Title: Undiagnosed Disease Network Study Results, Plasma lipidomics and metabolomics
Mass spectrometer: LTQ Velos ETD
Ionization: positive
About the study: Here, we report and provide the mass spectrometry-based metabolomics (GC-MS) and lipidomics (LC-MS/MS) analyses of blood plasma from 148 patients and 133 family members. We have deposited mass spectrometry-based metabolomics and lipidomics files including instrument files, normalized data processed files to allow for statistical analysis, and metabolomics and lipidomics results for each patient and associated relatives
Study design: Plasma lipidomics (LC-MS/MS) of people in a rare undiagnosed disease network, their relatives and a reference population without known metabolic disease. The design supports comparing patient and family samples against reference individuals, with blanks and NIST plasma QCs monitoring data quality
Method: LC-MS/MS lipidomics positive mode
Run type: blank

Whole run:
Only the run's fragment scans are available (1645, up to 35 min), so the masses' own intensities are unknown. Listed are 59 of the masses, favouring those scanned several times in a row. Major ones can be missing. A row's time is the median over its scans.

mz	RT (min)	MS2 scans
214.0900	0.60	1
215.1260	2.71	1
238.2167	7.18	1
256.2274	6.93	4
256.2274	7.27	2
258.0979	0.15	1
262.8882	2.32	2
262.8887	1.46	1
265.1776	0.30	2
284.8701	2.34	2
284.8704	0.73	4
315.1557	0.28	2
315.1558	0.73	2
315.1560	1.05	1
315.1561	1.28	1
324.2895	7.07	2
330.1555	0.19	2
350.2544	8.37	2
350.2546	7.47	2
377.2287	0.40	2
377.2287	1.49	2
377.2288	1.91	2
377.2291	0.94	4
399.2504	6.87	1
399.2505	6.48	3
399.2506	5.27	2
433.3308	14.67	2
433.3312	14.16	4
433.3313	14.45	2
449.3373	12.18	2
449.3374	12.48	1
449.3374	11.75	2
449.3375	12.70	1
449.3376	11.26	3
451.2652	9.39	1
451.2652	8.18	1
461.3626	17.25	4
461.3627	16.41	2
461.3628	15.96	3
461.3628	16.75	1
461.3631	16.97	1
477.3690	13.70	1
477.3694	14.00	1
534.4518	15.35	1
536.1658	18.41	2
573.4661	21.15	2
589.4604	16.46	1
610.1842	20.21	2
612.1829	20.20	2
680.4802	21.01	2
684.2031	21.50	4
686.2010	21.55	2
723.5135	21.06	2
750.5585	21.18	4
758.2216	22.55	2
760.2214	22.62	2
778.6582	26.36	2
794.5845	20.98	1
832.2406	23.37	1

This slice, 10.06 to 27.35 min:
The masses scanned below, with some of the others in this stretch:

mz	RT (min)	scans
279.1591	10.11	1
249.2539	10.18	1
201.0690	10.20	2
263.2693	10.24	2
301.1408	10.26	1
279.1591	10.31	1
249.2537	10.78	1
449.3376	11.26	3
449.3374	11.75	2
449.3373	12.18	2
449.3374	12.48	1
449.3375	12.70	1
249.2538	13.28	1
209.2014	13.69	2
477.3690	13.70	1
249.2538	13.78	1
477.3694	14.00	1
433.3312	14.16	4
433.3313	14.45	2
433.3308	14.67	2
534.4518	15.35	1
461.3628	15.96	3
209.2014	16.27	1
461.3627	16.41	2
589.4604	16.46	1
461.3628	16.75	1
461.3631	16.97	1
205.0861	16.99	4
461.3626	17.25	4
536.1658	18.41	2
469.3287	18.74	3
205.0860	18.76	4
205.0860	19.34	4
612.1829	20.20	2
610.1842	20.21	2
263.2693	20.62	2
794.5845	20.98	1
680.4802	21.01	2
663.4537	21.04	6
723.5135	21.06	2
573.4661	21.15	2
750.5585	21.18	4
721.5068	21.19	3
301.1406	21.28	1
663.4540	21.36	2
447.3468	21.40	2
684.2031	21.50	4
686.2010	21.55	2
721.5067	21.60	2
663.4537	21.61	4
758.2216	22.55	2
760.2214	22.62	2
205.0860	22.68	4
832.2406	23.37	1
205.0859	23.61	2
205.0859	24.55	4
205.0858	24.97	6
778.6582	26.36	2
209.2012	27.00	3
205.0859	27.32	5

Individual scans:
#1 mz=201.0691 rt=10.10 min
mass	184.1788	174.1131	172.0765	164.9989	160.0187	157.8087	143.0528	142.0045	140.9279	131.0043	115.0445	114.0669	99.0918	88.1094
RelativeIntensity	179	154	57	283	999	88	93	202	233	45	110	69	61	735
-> Low-mass fragments fit 99.0918 C5H11N2+.

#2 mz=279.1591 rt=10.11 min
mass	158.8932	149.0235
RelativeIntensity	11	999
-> Likely formula C16H22O4 ([M+H]+, ion C16H23O4+).
Possible structures for C16H22O4 [M+H]+ (probability): 26% Dibutyl phthalate, CCCCOC(=O)c1ccccc1C(=O)OCCCC | 7% Diisobutyl phthalate, CC(C)COC(=O)c1ccccc1C(=O)OCC(C)C | 6% Octyl hydrogen phthalate, CCCCCCCCOC(=O)c1ccccc1C(=O)O | 61% other
Assigned peaks: 149.0235 C8H5O3+ loss of C8H18O

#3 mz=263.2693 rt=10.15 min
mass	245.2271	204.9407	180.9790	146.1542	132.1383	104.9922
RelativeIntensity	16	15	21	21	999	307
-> Tentative composition C14H35N2O2+. This scan alone may not settle the call.
Assigned peaks: 132.1383 C7H18NO+ loss of C7H17NO

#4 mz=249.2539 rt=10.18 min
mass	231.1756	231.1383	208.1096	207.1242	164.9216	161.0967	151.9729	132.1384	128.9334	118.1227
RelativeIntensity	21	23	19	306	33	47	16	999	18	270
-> Low-mass fragments fit 132.1384 C7H18NO+, 118.1227 C6H16NO+.

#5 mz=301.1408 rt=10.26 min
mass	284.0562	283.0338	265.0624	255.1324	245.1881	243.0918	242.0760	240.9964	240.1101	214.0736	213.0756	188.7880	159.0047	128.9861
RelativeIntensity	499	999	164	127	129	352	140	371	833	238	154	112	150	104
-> Tentative composition C16H22NaO4+. Much of the strong signal is not assigned to this ion.

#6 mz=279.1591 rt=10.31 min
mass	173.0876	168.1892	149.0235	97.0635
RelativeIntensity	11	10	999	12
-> Likely formula C16H22O4 ([M+H]+, ion C16H23O4+).
Possible structures for C16H22O4 [M+H]+ (probability): 26% Diisobutyl phthalate, CC(C)COC(=O)c1ccccc1C(=O)OCC(C)C | 6% Octyl hydrogen phthalate, CCCCCCCCOC(=O)c1ccccc1C(=O)O | 6% Dibutyl phthalate, CCCCOC(=O)c1ccccc1C(=O)OCCCC | 62% other
Assigned peaks: 149.0235 C8H5O3+ loss of C8H18O

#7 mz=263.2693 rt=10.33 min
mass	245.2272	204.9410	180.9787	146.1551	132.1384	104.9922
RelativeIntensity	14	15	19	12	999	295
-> Tentative composition C14H35N2O2+. This scan alone may not settle the call.
Assigned peaks: 132.1384 C7H18NO+ loss of C7H17NO

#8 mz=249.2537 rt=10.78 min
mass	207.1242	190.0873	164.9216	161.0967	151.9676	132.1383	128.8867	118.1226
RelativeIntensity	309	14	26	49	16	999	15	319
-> Low-mass fragments fit 132.1383 C7H18NO+, 118.1226 C6H16NO+.

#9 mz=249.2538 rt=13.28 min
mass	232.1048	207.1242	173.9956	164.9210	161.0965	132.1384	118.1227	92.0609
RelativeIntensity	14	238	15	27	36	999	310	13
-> Low-mass fragments fit 132.1384 C7H18NO+, 118.1227 C6H16NO+.

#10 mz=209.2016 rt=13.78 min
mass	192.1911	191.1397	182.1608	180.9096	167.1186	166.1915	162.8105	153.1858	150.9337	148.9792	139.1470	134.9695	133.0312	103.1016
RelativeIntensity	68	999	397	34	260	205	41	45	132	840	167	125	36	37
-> Low-mass fragments fit 139.1470 C10H19+.

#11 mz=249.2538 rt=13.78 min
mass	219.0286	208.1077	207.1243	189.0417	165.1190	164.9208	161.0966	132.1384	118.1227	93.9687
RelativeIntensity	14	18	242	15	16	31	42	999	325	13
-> Low-mass fragments fit 132.1384 C7H18NO+, 118.1227 C6H16NO+.

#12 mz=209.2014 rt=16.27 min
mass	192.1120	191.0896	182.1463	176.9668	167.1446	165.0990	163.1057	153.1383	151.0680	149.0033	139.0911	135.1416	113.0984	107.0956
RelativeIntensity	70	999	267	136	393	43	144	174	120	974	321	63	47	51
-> Mass differences fit C4H8 to 153.1383. Low-mass fragments fit 153.1383 C9H17N2+.

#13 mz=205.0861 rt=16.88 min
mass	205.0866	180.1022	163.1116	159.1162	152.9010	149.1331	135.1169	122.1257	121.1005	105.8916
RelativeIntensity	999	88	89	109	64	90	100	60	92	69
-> Tentative composition C12H13O3+. This scan alone may not settle the call.

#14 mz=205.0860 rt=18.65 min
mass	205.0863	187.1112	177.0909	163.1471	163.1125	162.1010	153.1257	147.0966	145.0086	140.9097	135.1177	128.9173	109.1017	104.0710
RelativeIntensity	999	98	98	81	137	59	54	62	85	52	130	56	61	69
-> Tentative composition C12H13O3+. This scan alone may not settle the call.

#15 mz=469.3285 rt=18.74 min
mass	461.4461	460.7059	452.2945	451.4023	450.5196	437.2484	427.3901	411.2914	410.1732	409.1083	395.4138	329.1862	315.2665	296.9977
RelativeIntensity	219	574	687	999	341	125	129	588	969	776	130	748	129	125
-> Tentative composition C28H46NaO4+. Another ion of the same compound would help confirm this. Much of the strong signal is not assigned to this ion.

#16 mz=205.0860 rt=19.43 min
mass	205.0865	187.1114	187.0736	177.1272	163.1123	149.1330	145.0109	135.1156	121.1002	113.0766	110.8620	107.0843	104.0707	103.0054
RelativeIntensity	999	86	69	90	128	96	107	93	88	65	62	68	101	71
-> Tentative composition C12H13O3+. This scan alone may not settle the call.

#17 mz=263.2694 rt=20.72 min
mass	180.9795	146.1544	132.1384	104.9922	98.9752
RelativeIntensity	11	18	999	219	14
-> Tentative composition C14H35N2O2+.
Assigned peaks: 132.1384 C7H18NO+ loss of C7H17NO

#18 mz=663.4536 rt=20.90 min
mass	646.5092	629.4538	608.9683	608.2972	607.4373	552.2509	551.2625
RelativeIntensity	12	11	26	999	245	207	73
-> Ion formula C42H64O4P+; adduct and structure open. This scan alone may not settle the call. Much of the strong signal is not assigned to this ion.

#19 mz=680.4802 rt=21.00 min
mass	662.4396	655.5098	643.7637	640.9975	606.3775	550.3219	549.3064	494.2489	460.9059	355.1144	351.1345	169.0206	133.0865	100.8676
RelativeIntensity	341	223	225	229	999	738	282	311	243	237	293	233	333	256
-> Tentative composition C42H67NO4P+. Another ion of the same compound would help confirm this.

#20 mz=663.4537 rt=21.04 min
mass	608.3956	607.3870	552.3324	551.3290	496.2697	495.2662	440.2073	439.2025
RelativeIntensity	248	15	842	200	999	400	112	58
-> Likely Tris(2,4-di-tert-butylphenyl)phosphate, CC(C)(C)c1ccc(OP(=O)(Oc2ccc(C(C)(C)C)cc2C(C)(C)C)Oc2ccc(C(C)(C)C)cc2C(C)(C)C)c(C(C)(C)C)c1 (C42H63O4P, [M+H]+).
Possible structures for C42H63O4P [M+H]+ (probability): 82% Tris(2,4-di-tert-butylphenyl)phosphate, CC(C)(C)c1ccc(OP(=O)(Oc2ccc(C(C)(C)C)cc2C(C)(C)C)Oc2ccc(C(C)(C)C)cc2C(C)(C)C)c(C(C)(C)C)c1 | 18% other
Assigned peaks: 608.3956 C38H57O4P+• | 552.3324 C34H49O4P+• | 551.3290 C34H48O4P+ loss of C8H16 | 495.2662 C30H40O4P+ loss of C12H24 | 439.2025 C26H32O4P+

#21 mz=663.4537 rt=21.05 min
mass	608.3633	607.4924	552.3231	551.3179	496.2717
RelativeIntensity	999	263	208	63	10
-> Ion formula C42H64O4P+; adduct and structure open. This scan alone may not settle the call. Much of the strong signal is not assigned to this ion.

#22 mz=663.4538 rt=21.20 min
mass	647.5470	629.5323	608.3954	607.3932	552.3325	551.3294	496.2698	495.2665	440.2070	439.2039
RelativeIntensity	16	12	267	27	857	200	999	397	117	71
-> Likely Tris(2,4-di-tert-butylphenyl)phosphate, CC(C)(C)c1ccc(OP(=O)(Oc2ccc(C(C)(C)C)cc2C(C)(C)C)Oc2ccc(C(C)(C)C)cc2C(C)(C)C)c(C(C)(C)C)c1 (C42H63O4P, [M+H]+).
Possible structures for C42H63O4P [M+H]+ (probability): 82% Tris(2,4-di-tert-butylphenyl)phosphate, CC(C)(C)c1ccc(OP(=O)(Oc2ccc(C(C)(C)C)cc2C(C)(C)C)Oc2ccc(C(C)(C)C)cc2C(C)(C)C)c(C(C)(C)C)c1 | 18% other
Assigned peaks: 608.3954 C38H57O4P+• | 552.3325 C34H49O4P+• | 551.3294 C34H48O4P+ loss of C8H16 | 495.2665 C30H40O4P+ loss of C12H24 | 439.2039 C26H32O4P+

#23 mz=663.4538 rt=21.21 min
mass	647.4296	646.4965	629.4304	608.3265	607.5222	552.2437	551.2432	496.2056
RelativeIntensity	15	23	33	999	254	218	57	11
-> Ion formula C42H64O4P+; adduct and structure open. This scan alone may not settle the call. Much of the strong signal is not assigned to this ion.

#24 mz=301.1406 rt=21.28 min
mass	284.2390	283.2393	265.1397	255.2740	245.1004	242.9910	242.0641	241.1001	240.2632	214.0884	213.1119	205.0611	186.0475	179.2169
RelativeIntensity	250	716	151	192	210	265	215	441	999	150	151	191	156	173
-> Ion formula C16H22NaO4+; adduct and structure open. Another ion of the same compound would help confirm this. Much of the strong signal is not assigned to this ion.

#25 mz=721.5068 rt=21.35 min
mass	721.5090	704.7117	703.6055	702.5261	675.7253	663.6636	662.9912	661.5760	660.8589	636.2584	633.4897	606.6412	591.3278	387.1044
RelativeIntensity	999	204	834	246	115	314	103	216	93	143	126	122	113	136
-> Tentative composition C38H73O12+. This scan alone may not settle the call. Much of the strong signal is not assigned to this ion.

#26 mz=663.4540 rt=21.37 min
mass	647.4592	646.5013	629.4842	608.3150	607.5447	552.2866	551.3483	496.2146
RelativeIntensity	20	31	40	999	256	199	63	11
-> Ion formula C42H64O4P+; adduct and structure open. This scan alone may not settle the call. Much of the strong signal is not assigned to this ion.

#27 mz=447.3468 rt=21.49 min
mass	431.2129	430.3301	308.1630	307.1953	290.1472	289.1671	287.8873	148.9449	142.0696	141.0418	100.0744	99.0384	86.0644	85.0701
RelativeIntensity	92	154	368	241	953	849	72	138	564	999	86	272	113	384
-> Tentative composition C28H47O4+. Much of the strong signal is not assigned to this ion.

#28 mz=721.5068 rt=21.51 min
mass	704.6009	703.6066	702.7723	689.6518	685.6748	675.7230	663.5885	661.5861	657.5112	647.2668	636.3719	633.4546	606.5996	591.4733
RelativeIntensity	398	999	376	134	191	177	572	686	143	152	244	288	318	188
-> Tentative composition C38H73O12+. This scan alone may not settle the call. Much of the strong signal is not assigned to this ion.

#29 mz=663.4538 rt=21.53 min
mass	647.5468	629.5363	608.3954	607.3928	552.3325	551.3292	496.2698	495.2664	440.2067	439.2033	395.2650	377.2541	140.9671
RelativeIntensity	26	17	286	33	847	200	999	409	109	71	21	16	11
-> Likely Tris(2,4-di-tert-butylphenyl)phosphate, CC(C)(C)c1ccc(OP(=O)(Oc2ccc(C(C)(C)C)cc2C(C)(C)C)Oc2ccc(C(C)(C)C)cc2C(C)(C)C)c(C(C)(C)C)c1 (C42H63O4P, [M+H]+).
Possible structures for C42H63O4P [M+H]+ (probability): 82% Tris(2,4-di-tert-butylphenyl)phosphate, CC(C)(C)c1ccc(OP(=O)(Oc2ccc(C(C)(C)C)cc2C(C)(C)C)Oc2ccc(C(C)(C)C)cc2C(C)(C)C)c(C(C)(C)C)c1 | 18% other
Assigned peaks: 608.3954 C38H57O4P+• | 552.3325 C34H49O4P+• | 551.3292 C34H48O4P+ loss of C8H16 | 495.2664 C30H40O4P+ loss of C12H24 | 439.2033 C26H32O4P+

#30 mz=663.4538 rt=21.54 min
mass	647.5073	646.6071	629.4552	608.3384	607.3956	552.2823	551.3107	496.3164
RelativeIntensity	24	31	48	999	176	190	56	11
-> Ion formula C42H64O4P+; adduct and structure open. This scan alone may not settle the call. Much of the strong signal is not assigned to this ion.

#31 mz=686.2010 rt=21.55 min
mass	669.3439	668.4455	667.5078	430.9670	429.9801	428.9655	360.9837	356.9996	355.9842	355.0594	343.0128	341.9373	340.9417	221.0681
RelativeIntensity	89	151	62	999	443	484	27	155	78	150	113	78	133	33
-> Reads as siloxane background ion. This scan alone may not settle the call.

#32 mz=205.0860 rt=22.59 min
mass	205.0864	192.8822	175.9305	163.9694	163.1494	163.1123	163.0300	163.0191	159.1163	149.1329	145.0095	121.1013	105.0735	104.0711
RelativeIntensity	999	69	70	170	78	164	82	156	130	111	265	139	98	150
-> Unassigned.

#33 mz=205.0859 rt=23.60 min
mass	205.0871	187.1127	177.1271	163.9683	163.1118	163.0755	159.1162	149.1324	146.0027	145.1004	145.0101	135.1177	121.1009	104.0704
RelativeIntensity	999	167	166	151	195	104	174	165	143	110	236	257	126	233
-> Tentative composition C12H13O3+. This scan alone may not settle the call.

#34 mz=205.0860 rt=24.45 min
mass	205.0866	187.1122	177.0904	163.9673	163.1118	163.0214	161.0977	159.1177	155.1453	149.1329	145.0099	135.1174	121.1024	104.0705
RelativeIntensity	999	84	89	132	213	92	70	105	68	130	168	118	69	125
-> Tentative composition C12H13O3+. This scan alone may not settle the call.

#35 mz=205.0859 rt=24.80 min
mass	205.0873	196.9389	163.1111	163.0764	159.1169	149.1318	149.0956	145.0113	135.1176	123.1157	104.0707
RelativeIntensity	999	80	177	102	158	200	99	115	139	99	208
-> Tentative composition C12H13O3+. This scan alone may not settle the call.

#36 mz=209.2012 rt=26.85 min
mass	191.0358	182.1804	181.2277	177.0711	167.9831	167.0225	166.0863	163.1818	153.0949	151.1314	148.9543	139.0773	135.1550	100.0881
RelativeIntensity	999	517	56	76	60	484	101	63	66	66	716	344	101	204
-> Ion formula C13H25N2+; adduct and structure open. This scan alone may not settle the call. Much of the strong signal is not assigned to this ion.

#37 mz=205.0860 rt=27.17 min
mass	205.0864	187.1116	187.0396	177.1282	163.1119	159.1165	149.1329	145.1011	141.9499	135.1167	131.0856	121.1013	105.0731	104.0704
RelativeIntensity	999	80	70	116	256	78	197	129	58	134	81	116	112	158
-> Tentative composition C12H13O3+. This spectrum alone may not be enough to confirm it.

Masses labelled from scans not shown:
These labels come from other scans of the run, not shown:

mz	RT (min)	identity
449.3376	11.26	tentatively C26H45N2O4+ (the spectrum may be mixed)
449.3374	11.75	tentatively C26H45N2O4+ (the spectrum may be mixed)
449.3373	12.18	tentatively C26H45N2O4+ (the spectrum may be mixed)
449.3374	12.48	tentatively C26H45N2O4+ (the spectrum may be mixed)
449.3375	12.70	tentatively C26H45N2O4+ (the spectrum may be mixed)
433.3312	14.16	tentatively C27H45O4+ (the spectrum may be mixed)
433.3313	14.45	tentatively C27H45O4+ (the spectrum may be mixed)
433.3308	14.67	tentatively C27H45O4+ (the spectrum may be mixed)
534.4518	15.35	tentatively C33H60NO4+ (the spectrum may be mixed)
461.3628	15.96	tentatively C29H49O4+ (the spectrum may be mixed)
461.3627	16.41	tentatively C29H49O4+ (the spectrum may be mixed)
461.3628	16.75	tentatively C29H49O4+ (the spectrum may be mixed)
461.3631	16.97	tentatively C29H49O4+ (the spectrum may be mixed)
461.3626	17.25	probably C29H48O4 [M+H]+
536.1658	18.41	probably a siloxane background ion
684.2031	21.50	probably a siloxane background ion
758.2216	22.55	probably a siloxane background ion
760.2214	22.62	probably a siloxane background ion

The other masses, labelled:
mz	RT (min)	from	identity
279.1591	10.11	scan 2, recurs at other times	probably C16H22O4 [M+H]+ (perhaps background, or a peak's tail)
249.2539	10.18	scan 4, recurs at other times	no label (perhaps background, or a peak's tail)
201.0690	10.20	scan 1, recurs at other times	no label (perhaps background, or a peak's tail)
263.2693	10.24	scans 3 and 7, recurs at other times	tentatively C14H35N2O2+ (perhaps background, or a peak's tail)
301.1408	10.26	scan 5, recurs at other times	tentatively C16H22NaO4+ (the spectrum may be mixed) (perhaps background, or a peak's tail)
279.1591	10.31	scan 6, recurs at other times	probably C16H22O4 [M+H]+ (perhaps background, or a peak's tail)
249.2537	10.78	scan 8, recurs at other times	no label (perhaps background, or a peak's tail)
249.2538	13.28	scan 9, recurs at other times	no label (perhaps background, or a peak's tail)
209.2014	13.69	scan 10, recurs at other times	no label (perhaps background, or a peak's tail)
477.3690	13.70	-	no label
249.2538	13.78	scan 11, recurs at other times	no label (perhaps background, or a peak's tail)
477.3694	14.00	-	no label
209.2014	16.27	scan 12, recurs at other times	no label (perhaps background, or a peak's tail)
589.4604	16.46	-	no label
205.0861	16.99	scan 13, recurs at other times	tentatively C12H13O3+ (perhaps background, or a peak's tail)
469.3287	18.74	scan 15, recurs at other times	tentatively C28H46NaO4+ (the spectrum may be mixed) (perhaps background, or a peak's tail)
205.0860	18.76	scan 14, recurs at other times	tentatively C12H13O3+ (perhaps background, or a peak's tail)
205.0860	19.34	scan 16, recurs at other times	tentatively C12H13O3+ (perhaps background, or a peak's tail)
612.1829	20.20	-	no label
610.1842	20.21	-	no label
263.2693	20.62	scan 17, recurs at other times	tentatively C14H35N2O2+ (perhaps background, or a peak's tail)
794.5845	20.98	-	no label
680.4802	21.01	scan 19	tentatively C42H67NO4P+
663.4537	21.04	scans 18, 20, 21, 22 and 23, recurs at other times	likely Tris(2,4-di-tert-butylphenyl)phosphate, C42H63O4P [M+H]+, usually a lab contaminant (perhaps background, or a peak's tail)
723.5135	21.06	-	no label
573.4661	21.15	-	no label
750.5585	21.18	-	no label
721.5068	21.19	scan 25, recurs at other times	tentatively C38H73O12+ (the spectrum may be mixed) (perhaps background, or a peak's tail)
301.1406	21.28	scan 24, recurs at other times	probably C16H22NaO4+ (the spectrum may be mixed) (perhaps background, or a peak's tail)
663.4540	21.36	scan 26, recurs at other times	probably C42H64O4P+ (the spectrum may be mixed) (perhaps background, or a peak's tail)
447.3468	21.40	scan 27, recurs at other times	tentatively C28H47O4+ (the spectrum may be mixed) (perhaps background, or a peak's tail)
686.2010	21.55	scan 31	probably a siloxane background ion
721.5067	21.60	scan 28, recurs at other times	tentatively C38H73O12+ (the spectrum may be mixed) (perhaps background, or a peak's tail)
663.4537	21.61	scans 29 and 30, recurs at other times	likely Tris(2,4-di-tert-butylphenyl)phosphate, C42H63O4P [M+H]+, usually a lab contaminant (perhaps background, or a peak's tail)
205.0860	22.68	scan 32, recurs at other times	no label (perhaps background, or a peak's tail)
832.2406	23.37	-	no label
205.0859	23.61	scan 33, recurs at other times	tentatively C12H13O3+ (perhaps background, or a peak's tail)
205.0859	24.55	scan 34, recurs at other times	tentatively C12H13O3+ (perhaps background, or a peak's tail)
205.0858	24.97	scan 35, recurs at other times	tentatively C12H13O3+ (perhaps background, or a peak's tail)
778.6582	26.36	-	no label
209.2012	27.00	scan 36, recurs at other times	probably C13H25N2+ (the spectrum may be mixed) (perhaps background, or a peak's tail)
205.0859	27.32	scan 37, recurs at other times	tentatively C12H13O3+ (perhaps background, or a peak's tail)